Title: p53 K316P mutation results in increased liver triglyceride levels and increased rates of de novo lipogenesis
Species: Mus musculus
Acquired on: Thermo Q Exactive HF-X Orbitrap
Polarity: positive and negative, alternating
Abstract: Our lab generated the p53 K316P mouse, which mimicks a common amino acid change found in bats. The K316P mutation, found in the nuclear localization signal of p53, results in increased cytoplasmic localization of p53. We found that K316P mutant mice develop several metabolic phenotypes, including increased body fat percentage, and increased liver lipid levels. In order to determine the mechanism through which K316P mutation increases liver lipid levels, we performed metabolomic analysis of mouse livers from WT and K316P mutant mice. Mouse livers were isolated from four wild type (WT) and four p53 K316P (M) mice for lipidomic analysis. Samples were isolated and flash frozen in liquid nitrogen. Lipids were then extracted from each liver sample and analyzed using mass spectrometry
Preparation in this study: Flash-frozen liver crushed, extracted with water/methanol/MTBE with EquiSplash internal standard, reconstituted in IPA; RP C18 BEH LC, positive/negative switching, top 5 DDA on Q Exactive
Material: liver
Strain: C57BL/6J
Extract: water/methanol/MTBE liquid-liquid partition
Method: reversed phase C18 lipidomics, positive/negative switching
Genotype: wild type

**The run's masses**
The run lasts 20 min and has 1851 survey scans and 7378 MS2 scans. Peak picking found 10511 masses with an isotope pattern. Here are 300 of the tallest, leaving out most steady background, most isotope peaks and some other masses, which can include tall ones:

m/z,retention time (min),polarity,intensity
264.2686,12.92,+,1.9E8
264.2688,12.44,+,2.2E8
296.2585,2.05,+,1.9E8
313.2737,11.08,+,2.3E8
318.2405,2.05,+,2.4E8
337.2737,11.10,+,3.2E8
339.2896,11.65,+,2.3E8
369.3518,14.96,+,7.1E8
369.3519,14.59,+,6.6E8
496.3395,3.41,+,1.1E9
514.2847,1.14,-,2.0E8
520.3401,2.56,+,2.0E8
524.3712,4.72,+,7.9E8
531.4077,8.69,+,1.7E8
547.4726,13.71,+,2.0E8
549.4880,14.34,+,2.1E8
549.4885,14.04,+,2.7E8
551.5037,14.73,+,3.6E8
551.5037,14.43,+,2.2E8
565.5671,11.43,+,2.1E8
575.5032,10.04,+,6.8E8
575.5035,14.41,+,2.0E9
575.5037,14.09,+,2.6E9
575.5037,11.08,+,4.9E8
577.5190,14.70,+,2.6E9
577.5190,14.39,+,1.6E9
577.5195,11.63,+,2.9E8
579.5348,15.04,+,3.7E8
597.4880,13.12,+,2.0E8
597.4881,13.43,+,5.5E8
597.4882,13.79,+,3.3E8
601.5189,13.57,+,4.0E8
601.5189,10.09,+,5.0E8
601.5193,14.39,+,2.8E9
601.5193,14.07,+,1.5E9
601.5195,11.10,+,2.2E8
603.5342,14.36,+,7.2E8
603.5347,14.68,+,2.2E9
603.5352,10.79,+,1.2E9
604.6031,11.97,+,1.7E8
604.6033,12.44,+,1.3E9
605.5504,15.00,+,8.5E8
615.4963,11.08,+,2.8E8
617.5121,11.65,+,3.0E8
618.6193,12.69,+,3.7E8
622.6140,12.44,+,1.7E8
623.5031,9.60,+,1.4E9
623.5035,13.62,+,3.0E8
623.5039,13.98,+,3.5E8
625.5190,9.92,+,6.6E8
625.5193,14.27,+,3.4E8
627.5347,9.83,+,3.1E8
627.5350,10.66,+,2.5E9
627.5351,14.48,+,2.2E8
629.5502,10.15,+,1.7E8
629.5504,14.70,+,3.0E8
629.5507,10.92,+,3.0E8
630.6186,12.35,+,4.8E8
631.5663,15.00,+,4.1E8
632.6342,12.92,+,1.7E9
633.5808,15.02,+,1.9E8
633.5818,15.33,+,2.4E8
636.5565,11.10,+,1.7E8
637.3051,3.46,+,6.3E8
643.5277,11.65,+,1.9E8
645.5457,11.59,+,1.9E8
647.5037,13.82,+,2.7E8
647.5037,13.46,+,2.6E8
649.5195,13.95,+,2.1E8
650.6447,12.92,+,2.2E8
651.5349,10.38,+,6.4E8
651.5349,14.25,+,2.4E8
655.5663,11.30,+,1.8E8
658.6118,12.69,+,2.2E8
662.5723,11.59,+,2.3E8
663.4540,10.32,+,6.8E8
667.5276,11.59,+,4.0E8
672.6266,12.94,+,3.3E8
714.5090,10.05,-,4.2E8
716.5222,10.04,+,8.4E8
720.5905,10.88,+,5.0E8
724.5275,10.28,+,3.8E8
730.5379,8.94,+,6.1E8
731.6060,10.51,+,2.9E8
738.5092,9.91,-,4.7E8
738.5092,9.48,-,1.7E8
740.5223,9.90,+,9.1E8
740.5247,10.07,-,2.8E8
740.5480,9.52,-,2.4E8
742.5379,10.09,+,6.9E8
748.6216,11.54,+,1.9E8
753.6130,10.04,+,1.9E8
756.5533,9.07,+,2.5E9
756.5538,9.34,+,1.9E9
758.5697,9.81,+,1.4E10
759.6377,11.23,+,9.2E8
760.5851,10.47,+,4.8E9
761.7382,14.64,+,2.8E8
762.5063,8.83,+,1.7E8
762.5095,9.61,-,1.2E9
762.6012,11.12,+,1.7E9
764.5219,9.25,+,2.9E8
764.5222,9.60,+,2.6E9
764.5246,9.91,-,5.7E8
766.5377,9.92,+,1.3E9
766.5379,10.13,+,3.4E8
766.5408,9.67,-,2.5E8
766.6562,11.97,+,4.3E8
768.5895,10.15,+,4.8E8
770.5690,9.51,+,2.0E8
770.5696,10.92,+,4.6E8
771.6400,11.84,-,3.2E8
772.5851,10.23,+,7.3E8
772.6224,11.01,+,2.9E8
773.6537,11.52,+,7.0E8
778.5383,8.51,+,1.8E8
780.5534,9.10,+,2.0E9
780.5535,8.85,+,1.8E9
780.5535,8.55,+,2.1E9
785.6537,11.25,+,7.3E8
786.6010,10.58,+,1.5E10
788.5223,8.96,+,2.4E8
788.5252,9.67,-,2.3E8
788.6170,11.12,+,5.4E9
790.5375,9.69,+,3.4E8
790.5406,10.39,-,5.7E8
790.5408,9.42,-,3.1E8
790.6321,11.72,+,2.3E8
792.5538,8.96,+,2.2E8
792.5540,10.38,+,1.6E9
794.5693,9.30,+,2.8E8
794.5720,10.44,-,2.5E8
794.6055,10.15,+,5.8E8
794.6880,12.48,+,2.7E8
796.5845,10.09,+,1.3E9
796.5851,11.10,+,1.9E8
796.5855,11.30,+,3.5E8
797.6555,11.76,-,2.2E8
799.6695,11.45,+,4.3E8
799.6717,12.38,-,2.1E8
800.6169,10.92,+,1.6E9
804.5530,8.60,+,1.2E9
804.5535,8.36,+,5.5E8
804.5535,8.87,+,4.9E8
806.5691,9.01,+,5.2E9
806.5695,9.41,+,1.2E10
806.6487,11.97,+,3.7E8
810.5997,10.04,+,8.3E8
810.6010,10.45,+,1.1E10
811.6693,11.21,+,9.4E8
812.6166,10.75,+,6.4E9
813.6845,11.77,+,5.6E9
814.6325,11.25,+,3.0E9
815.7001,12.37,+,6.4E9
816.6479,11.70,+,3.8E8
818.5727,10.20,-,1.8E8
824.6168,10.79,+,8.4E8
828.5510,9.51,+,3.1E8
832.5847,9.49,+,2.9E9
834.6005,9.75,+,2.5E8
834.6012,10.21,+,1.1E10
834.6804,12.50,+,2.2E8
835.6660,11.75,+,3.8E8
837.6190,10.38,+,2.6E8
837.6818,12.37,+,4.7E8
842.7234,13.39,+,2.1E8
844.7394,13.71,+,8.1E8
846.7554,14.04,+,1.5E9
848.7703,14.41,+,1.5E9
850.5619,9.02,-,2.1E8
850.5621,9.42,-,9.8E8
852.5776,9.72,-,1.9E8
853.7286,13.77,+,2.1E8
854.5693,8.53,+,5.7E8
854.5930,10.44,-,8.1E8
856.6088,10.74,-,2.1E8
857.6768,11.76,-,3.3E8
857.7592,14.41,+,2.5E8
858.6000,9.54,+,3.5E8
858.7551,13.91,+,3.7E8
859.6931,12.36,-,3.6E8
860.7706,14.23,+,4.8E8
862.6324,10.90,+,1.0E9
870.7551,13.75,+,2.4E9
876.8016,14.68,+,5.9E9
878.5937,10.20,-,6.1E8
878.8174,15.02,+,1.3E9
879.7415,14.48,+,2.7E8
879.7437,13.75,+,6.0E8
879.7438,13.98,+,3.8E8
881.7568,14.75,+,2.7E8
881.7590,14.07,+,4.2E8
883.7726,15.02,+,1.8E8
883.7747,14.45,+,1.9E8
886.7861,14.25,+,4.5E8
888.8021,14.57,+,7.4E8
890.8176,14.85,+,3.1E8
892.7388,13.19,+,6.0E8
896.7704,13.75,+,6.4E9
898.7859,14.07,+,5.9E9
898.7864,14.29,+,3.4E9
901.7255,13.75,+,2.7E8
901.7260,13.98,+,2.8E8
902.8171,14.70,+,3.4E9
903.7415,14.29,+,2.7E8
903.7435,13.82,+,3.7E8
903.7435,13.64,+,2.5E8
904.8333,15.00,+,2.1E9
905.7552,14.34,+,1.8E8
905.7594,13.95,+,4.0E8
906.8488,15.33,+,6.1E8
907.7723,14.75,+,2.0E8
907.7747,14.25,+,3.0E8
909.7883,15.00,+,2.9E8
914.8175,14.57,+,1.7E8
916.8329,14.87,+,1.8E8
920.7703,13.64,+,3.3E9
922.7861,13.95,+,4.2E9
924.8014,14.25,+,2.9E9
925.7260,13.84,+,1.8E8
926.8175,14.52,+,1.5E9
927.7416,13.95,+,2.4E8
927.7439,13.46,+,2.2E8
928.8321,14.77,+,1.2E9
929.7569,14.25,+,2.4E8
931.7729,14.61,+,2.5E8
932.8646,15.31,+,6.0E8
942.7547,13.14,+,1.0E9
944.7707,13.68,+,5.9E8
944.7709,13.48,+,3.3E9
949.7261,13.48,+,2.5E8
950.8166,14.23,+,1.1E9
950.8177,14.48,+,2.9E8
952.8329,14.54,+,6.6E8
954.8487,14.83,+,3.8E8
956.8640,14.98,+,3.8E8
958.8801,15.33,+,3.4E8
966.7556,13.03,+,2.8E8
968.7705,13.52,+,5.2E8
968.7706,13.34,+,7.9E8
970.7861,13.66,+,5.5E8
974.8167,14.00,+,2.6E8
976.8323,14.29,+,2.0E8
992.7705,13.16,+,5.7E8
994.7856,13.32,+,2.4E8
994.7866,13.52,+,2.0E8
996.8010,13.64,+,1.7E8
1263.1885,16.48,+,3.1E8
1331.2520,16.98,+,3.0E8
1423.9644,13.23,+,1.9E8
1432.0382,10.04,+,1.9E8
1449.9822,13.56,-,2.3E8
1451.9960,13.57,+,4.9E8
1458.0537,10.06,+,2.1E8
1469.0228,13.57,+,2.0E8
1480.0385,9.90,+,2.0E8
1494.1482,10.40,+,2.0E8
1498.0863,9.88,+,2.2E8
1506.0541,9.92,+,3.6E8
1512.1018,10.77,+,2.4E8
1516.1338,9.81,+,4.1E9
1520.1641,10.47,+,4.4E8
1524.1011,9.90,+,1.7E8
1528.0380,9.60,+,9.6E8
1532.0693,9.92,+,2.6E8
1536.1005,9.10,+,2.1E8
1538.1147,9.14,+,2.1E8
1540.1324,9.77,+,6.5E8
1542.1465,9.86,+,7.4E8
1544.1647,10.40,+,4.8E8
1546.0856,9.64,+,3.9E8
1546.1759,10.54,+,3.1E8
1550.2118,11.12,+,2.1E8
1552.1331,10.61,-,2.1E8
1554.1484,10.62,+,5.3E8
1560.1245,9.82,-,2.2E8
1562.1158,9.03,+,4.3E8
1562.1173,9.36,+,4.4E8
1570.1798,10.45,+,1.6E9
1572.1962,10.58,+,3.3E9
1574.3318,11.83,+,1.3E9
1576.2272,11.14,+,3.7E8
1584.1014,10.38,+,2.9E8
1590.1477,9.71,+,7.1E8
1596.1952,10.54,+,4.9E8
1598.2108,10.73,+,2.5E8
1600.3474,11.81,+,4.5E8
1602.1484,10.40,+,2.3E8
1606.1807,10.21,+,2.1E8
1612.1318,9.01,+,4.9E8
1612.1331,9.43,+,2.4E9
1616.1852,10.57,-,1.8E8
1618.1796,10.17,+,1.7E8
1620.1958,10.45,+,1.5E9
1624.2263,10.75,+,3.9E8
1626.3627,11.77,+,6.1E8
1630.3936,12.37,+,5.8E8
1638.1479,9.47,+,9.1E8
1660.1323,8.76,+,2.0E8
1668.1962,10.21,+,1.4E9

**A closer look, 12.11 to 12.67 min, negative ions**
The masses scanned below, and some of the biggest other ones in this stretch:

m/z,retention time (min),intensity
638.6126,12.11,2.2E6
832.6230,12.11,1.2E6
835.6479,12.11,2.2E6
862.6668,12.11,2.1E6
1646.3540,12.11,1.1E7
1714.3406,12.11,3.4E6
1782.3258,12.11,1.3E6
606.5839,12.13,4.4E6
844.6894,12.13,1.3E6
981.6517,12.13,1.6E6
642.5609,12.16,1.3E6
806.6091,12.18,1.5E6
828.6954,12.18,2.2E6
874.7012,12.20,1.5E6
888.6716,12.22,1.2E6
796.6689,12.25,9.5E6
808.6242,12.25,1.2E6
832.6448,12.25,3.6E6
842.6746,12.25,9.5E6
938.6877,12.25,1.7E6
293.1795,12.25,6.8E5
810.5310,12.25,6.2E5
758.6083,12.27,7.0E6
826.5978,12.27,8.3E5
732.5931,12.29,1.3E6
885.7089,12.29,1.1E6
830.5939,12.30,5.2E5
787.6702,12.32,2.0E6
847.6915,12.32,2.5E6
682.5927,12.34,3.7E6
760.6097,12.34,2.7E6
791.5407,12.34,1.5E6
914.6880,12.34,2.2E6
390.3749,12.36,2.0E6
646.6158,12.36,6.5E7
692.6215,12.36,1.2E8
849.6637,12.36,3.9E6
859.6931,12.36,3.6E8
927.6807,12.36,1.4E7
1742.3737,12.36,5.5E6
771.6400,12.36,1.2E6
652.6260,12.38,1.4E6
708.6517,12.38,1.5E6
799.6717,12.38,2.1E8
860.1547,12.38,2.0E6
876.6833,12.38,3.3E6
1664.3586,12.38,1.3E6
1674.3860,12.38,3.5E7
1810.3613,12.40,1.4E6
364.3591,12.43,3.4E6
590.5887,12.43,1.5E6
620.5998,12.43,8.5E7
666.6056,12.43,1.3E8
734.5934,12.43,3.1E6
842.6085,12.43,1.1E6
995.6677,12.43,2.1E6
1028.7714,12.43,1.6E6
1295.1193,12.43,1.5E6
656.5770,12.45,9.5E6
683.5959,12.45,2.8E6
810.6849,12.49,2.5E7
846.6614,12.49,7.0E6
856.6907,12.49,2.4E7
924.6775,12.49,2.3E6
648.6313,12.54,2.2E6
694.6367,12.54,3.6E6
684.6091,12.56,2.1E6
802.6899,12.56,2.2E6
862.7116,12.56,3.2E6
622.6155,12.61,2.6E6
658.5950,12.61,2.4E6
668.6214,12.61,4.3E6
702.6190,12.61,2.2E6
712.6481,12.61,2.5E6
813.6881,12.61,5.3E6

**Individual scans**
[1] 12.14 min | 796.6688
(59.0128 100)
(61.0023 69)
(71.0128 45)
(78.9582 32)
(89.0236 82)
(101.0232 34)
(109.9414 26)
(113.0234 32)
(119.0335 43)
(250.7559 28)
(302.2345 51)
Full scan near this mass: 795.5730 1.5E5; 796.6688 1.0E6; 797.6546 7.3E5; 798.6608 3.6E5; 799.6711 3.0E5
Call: Ion formula probably C47H90NO8-. This ion alone may not settle the call.

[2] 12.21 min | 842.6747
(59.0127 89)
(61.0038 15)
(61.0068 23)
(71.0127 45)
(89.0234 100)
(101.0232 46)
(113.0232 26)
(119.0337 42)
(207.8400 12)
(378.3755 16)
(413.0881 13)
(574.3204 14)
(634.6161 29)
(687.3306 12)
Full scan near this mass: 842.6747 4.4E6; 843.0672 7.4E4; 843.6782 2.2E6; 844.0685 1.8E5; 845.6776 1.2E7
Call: Elutes with scan 1, and the two masses fit one molecule, C47H91NO8, as [M-H]- there and [M+HCOO]- here. So this ion is probably C48H92NO10-.

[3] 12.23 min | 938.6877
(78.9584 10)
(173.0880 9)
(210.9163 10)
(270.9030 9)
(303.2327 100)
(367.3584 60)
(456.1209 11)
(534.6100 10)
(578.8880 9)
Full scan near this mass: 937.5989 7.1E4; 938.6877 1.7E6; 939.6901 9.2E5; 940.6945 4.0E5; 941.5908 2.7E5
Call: Tentatively the lipid PC 44:4 (C52H96NO8P, [M+HCOO]-).
Fragment ions: 78.9584: O3P- | 303.2327: C20H31O2- | 367.3584: C24H47O2-

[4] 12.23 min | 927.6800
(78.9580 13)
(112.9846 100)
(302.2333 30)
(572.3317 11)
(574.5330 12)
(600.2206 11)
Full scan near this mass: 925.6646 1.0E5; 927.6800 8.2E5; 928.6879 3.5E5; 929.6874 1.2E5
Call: Composition C49H97N2NaO10P-; not identified further. This ion alone may not settle the call.

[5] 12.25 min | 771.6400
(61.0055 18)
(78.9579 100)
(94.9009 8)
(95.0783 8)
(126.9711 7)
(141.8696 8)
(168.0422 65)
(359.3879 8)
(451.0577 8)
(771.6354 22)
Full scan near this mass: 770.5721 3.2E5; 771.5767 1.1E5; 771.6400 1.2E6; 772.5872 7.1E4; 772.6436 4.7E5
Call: Ion formula probably C44H88N2O6P-. This scan alone may not settle the call.

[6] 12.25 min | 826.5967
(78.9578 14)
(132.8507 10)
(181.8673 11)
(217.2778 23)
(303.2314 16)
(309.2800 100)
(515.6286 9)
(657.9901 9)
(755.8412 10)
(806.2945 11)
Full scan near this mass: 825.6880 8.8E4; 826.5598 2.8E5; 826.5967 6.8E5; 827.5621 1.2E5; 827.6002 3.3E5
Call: Likely the lipid PC 38:3;O (C46H86NO9P, [M-H]-).
Fragment ions: 309.2800: C20H37O2-

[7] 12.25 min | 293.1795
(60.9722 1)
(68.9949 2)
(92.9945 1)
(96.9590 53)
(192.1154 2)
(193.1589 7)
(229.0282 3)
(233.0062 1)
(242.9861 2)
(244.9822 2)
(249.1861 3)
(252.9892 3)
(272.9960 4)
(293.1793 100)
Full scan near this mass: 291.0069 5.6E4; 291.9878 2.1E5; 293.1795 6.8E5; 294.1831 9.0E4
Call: C14H29O4S-; most likely C14H30O4S as [M-H]-. No structure assigned.

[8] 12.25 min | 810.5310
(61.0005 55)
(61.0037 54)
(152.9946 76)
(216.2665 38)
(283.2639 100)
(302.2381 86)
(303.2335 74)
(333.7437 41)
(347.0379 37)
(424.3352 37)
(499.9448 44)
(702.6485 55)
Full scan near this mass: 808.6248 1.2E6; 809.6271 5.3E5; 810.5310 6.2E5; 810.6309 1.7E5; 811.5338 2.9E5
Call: Ion formula probably C44H77NO10P-.

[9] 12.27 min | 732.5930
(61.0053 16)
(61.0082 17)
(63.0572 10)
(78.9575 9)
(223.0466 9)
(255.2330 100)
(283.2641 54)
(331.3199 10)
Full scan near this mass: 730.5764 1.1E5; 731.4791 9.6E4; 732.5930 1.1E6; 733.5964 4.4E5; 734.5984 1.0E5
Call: C41H83NO7P-; most likely C41H84NO7P as [M-H]-. No structure assigned. Class: Glycerophospholipids.
Fragment ions: 255.2330: C16H31O2- | 283.2641: C18H35O2-

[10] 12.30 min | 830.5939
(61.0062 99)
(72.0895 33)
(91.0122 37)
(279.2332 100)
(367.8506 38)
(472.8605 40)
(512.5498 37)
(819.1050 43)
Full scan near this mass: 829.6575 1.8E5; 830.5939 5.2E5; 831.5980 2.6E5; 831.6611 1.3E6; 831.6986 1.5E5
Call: Likely the lipid PC 36:2 (C44H84NO8P, [M+HCOO]-). Much of the strong signal is not assigned to this ion.

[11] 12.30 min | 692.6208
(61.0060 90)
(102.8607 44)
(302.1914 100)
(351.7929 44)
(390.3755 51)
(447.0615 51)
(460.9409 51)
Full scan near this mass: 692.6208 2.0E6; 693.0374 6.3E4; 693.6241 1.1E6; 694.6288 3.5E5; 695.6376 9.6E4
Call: Ion formula probably C43H82NO5-. Much of the strong signal is not assigned to this ion.

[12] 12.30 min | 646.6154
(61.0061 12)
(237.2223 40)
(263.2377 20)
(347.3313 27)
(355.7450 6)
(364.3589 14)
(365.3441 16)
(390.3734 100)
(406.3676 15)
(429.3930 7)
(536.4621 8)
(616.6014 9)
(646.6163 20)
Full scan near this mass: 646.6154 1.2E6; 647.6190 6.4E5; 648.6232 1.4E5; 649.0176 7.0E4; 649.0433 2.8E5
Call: Elutes with scan 11, and together they fit one molecule, C42H81NO3, as [M+HCOO]- there and [M-H]- here. That would make the ion C42H80NO3-.

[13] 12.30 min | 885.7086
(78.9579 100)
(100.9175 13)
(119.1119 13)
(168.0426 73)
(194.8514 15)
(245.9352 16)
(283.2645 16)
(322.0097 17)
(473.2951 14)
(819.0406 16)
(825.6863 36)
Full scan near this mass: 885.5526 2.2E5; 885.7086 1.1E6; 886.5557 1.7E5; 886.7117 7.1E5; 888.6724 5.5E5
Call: Fragments are those of a sphingomyelin. Mass fits SM 44:2;O2, C49H97N2O6P, as [M+HCOO]-.
Fragment ions: 168.0426: C8H8O4-• | 283.2645: C18H35O2- | 473.2951: C27H42N2O3P- | 825.6863: C48H94N2O6P-

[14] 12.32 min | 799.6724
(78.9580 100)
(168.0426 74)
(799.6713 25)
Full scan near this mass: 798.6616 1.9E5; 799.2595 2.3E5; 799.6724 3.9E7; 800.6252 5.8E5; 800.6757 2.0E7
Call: Ion formula probably C46H92N2O6P-.

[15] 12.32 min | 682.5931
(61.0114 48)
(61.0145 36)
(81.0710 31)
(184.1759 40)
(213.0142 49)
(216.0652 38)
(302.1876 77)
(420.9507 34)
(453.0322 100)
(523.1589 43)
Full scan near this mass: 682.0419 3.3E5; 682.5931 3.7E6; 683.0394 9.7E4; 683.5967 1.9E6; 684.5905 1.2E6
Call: Elutes with scan 11, and the two masses fit one molecule, C42H81NO3, as [M+HCOO]- there and [M+Cl]- here. So this ion is probably C42H81ClNO3-.

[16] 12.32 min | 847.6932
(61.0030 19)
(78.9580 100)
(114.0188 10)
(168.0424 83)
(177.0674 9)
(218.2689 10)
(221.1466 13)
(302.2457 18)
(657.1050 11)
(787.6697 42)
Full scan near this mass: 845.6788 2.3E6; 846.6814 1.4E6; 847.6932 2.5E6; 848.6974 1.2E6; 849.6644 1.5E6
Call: Lipid: SM 41:0;O2 (C46H95N2O6P, [M+HCOO]-).
Fragment ions: 168.0424: C8H8O4-• | 177.0674: C9H9N2O2- | 787.6697: C45H92N2O6P-

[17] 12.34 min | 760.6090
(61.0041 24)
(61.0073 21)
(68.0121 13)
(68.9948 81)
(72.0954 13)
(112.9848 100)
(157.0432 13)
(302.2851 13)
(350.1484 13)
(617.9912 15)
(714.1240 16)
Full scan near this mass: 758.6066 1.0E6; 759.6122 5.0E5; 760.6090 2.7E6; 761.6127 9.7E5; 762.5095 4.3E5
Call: Elutes with scan 11, and together they fit one molecule, C42H81NO3, as [M+HCOO]- there and [M+HCOO+HCOONa]- here. So this ion is probably C44H83NNaO7-.

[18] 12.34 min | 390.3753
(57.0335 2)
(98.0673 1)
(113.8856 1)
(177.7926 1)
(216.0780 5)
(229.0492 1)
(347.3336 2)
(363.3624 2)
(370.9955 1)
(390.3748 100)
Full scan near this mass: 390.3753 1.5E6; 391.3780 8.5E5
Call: Elutes with scan 11, which has this ion among its fragments, so it may be a piece broken off in the ion source. From this scan alone: Ion formula probably C26H48NO-. This scan alone may not settle the call.

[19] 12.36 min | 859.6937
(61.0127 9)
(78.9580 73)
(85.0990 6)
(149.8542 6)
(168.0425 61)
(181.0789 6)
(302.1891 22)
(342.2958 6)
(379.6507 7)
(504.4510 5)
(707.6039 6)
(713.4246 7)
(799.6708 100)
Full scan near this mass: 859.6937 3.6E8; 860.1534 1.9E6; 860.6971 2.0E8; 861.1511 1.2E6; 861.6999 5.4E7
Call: sphingomyelin; SM 42:1;O2; C47H95N2O6P; [M+HCOO]-. Sum composition; the individual chains are not resolved.
Fragment ions: 168.0425: C8H8O4-• | 302.1891: C15H29NO3P- | 707.6039: C47H79O4- | 799.6708: C46H92N2O6P-

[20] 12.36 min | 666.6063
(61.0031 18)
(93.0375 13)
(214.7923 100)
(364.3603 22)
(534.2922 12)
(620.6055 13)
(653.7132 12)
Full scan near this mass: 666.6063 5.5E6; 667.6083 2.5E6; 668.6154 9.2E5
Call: Ion formula probably C41H80NO5-. This scan alone may not settle the call. Much of the strong signal is not assigned to this ion.

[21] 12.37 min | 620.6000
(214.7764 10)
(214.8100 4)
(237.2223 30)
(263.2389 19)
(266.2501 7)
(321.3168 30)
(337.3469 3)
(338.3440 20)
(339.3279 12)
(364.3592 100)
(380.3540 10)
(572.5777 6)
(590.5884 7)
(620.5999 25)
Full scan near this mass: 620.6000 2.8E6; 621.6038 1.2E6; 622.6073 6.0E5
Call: Comes out with scan 20, and the two masses fit one molecule, C40H79NO3, as [M+HCOO]- there and [M-H]- here. [M-H]- of C40H79NO3. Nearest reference: Cer 40:1;O2; the fit is partial.
Fragment ions: 237.2223: C16H29O- | 263.2389: C18H31O- | 321.3168: C22H41O- | 338.3440: C22H44NO- | 339.3279: C22H43O2- | 364.3592: C24H46NO- | 380.3540: C24H46NO2- | 572.5777: C39H74NO- | 590.5884: C39H76NO2- | 620.5999: precursor

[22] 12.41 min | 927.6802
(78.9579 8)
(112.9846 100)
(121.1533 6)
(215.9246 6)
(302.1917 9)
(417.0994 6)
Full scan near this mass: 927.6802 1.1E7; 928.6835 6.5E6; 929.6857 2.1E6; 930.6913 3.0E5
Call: Elutes with scan 19, and together they fit one molecule, C47H95N2O6P, as [M+HCOO]- there and [M+HCOO+HCOONa]- here. That would make the ion C49H97N2NaO10P-.

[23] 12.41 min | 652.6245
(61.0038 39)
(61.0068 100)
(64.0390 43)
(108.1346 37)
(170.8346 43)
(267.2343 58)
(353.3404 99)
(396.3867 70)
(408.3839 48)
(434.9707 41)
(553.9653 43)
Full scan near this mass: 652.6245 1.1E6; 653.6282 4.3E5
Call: Ion formula probably C41H82NO4-.

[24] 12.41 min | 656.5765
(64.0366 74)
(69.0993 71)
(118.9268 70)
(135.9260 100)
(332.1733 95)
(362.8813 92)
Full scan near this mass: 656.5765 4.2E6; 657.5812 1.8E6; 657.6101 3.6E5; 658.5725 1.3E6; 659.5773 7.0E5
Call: Elutes with scan 21, and the two masses fit one molecule, C40H79NO3, as [M-H]- there and [M+Cl]- here. That would make the ion C40H79ClNO3-.

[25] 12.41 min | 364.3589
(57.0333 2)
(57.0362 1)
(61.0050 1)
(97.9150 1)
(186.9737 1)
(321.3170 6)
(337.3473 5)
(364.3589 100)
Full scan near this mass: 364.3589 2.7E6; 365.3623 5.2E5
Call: Appears at about the same time as scan 21, whose fragments include this mass, so it may be a piece formed before the scan. Going by this scan only: Composition C24H46NO-; not identified further. May be an in-source fragment.
Fragment ions: 321.3170: C22H41O- | 337.3473: C23H45O- | 364.3589: precursor

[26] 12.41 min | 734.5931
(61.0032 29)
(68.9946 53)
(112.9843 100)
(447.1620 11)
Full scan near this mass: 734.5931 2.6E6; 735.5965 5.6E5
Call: Comes out with scan 21, and the two masses fit one molecule, C40H79NO3, as [M-H]- there and [M+CF3COO]- here. Without that clue: Ion formula probably C42H81NNaO7-. This ion alone may not settle the call.

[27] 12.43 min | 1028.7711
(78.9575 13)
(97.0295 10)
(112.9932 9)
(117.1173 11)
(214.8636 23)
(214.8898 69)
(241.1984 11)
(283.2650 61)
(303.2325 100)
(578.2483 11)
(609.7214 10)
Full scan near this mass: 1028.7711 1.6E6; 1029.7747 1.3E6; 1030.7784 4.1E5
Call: Composition C61H107NO9P-; not identified further. This scan alone may not settle the call.

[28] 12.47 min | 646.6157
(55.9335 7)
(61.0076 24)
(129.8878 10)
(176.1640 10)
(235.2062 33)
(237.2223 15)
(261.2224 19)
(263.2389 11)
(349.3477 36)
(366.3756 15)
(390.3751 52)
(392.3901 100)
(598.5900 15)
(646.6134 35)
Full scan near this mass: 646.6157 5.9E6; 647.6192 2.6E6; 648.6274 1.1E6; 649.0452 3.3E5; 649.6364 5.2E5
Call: Comes out with scan 11, and together they fit one molecule, C42H81NO3, as [M+HCOO]- there and [M-H]- here. Tentatively the lipid Cer 42:2;O2 (C42H81NO3, [M-H]-).
Fragment ions: 237.2223: C16H29O- | 261.2224: C18H29O- | 263.2389: C18H31O- | 349.3477: C24H45O- | 366.3756: C24H48NO- | 390.3751: C26H48NO- | 392.3901: C26H50NO- | 646.6134: precursor

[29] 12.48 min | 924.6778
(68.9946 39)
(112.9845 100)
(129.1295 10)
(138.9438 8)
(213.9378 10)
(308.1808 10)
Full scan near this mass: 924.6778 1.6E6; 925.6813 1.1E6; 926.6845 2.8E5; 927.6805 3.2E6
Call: Ion formula probably C50H93F3NO10-. This ion alone may not settle the call.

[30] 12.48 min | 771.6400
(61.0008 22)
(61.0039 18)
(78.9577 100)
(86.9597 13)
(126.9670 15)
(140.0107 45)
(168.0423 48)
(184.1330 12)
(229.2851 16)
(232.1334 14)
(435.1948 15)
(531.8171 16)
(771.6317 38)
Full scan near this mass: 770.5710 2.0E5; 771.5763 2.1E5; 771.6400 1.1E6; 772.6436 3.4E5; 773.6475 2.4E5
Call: Ion formula probably C44H88N2O6P-. This scan alone may not settle the call.

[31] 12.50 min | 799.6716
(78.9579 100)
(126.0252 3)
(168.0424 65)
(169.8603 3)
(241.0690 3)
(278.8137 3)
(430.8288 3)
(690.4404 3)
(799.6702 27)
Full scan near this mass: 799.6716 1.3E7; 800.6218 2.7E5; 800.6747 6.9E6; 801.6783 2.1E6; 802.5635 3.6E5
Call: Appears at about the same time as scan 19, which has this ion among its fragments, so it may be a piece formed before the scan. From this scan alone: Ion formula probably C46H92N2O6P-.

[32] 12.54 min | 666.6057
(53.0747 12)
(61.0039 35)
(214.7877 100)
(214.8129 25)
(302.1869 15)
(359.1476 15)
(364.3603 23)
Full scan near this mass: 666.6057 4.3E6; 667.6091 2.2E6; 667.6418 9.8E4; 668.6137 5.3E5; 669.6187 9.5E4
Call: Appears at about the same time as scan 21, and together they fit one molecule, C40H79NO3, as [M-H]- there and [M+HCOO]- here. That would make the ion C41H80NO5-.

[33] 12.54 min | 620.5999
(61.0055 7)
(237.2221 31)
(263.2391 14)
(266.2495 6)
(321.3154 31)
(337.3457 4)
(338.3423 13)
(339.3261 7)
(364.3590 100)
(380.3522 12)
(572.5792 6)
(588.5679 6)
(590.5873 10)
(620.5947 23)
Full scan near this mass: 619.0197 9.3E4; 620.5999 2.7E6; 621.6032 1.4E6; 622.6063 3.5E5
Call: Elutes with scan 20, and together they fit one molecule, C40H79NO3, as [M+HCOO]- there and [M-H]- here. Tentatively the lipid Cer 40:1;O2 (C40H79NO3, [M-H]-). This ion alone may not settle the call.
Fragment ions: 263.2391: C18H31O- | 266.2495: C17H32NO- | 364.3590: C24H46NO- | 572.5792: C39H74NO- | 620.5947: precursor

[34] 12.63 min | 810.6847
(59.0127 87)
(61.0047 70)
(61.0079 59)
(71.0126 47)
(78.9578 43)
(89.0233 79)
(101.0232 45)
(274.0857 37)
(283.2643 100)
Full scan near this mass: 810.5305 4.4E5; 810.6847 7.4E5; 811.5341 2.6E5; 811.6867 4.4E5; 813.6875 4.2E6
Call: Ion formula probably C48H92NO8-. This scan alone may not settle the call.

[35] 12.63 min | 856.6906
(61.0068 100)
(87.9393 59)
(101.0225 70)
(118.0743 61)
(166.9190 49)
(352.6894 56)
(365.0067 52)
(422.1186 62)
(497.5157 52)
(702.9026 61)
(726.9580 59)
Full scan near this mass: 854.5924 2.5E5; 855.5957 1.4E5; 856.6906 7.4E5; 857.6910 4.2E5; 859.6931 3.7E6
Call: Comes out with scan 34, and together they fit one molecule, C48H93NO8, as [M-H]- there and [M+HCOO]- here. So this ion is probably C49H94NO10-.

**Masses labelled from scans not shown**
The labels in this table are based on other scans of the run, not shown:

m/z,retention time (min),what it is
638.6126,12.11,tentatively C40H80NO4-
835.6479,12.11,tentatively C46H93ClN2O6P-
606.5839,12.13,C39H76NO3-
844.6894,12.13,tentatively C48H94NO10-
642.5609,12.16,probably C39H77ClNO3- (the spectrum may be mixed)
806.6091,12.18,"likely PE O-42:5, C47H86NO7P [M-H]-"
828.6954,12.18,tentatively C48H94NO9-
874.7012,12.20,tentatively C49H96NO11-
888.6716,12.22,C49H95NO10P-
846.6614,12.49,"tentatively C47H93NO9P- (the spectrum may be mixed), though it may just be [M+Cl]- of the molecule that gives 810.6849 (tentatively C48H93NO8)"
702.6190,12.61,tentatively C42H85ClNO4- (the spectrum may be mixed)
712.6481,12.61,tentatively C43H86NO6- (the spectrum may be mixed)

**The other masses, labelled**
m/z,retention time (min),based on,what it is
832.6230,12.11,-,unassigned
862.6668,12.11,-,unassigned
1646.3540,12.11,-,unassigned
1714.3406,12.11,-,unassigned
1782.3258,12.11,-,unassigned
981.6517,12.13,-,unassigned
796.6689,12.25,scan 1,"tentatively C47H90NO8-, which with 842.6746 and 832.6448 fits [M-H]- of C47H91NO8"
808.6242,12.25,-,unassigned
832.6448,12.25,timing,probably [M+Cl]- of the molecule that gives 796.6689 (tentatively C47H91NO8)
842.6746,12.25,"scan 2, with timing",probably [M+HCOO]- of the molecule that gives 796.6689 (tentatively C47H91NO8)
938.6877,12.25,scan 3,"tentatively PC 44:4, C52H96NO8P [M+HCOO]-"
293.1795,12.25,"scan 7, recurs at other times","probably C14H30O4S [M-H]- (perhaps background, or a peak's tail)"
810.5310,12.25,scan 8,tentatively C44H77NO10P-
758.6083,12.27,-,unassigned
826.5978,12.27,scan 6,"likely PC 38:3;O, C46H86NO9P [M-H]-"
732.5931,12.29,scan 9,probably C41H84NO7P [M-H]-
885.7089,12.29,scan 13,"SM 44:2;O2, C49H97N2O6P [M+HCOO]-"
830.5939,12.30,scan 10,"likely PC 36:2, C44H84NO8P [M+HCOO]- (the spectrum may be mixed)"
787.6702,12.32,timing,probably an in-source fragment of the molecule that gives 847.6915 (SM 41:0;O2)
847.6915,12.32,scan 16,"SM 41:0;O2, C46H95N2O6P [M+HCOO]-"
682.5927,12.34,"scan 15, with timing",probably [M+Cl]- of the molecule that gives 646.6158 (tentatively Cer 42:2;O2)
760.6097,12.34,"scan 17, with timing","tentatively C44H83NNaO7-, though it may just be [M+CF3COO]- of the molecule that gives 646.6158 (tentatively Cer 42:2;O2)"
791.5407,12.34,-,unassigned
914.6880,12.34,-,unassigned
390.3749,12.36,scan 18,tentatively C26H48NO-
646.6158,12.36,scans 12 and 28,"tentatively Cer 42:2;O2, C42H81NO3 [M-H]-"
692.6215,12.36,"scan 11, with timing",probably [M+HCOO]- of the molecule that gives 646.6158 (tentatively Cer 42:2;O2)
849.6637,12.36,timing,probably [M+Cl]- of the molecule that gives 859.6931 (SM 42:1;O2)
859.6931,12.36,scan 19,"SM 42:1;O2, C47H95N2O6P [M+HCOO]-"
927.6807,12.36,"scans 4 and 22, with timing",probably [M+HCOO+HCOONa]- of the molecule that gives 859.6931 (SM 42:1;O2)
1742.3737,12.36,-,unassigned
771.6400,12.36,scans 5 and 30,tentatively C44H88N2O6P-
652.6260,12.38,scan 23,tentatively C41H82NO4-
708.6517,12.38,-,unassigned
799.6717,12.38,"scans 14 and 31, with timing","C46H92N2O6P-, probably an in-source fragment of the molecule that gives 859.6931 (SM 42:1;O2)"
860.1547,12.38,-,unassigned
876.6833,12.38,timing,probably [M+NO3]- of the molecule that gives 859.6931 (SM 42:1;O2)
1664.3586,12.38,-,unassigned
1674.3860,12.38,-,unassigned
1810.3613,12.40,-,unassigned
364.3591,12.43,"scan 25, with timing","C24H46NO-, probably an in-source fragment of the molecule that gives 620.5998 (tentatively Cer 40:1;O2 or an isomer)"
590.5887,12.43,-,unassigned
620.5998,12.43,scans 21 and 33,"tentatively Cer 40:1;O2 or an isomer, C40H79NO3 [M-H]-"
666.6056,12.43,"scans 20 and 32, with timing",probably [M+HCOO]- of the molecule that gives 620.5998 (tentatively Cer 40:1;O2 or an isomer)
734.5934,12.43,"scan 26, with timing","tentatively C42H81NNaO7-, though it may just be [M+CF3COO]- of the molecule that gives 620.5998 (tentatively Cer 40:1;O2 or an isomer)"
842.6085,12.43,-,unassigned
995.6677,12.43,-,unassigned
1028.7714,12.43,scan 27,probably C61H107NO9P-
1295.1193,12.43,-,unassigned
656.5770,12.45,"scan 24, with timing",probably [M+Cl]- of the molecule that gives 620.5998 (tentatively Cer 40:1;O2 or an isomer)
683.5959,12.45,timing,probably [M+NO3]- of the molecule that gives 620.5998 (tentatively Cer 40:1;O2 or an isomer)
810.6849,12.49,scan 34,"tentatively C48H92NO8-, which with 856.6907 and 924.6775 fits [M-H]- of C48H93NO8"
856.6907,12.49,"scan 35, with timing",probably [M+HCOO]- of the molecule that gives 810.6849 (tentatively C48H93NO8)
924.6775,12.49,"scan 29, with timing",probably [M+CF3COO]- of the molecule that gives 810.6849 (tentatively C48H93NO8)
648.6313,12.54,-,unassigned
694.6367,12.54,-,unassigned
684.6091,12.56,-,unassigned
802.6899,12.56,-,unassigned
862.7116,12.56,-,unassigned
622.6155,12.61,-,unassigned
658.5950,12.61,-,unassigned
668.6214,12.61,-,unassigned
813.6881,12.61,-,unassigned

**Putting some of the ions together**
- At 12.25 min, 3 masses probably come from one molecule, C47H91NO8: 796.6689 [M-H]-, 842.6746 [M+HCOO]- and 832.6448 [M+Cl]-.
- At 12.32 min, 2 masses probably come from one molecule, SM 41:0;O2 (C46H95N2O6P): 847.6915 [M+HCOO]- and 787.6702 fragment.
- At 12.36 min, 5 masses probably come from one molecule, SM 42:1;O2 (C47H95N2O6P): 859.6931 [M+HCOO]-, 849.6637 [M+Cl]-, 876.6833 [M+NO3]-, 927.6807 [M+HCOO+HCOONa]- and 799.6717 fragment.
- At 12.36 min, 3 masses probably come from one molecule, tentatively Cer 42:2;O2 (C42H81NO3): 646.6158 [M-H]-, 692.6215 [M+HCOO]- and 682.5927 [M+Cl]-.
- At 12.43 min, 5 masses probably come from one molecule, tentatively Cer 40:1;O2 or an isomer (C40H79NO3): 620.5998 [M-H]-, 666.6056 [M+HCOO]-, 656.5770 [M+Cl]-, 683.5959 [M+NO3]- and 364.3591 fragment.
- At 12.49 min, 3 masses probably come from one molecule, C48H93NO8: 810.6849 [M-H]-, 856.6907 [M+HCOO]- and 924.6775 [M+CF3COO]-.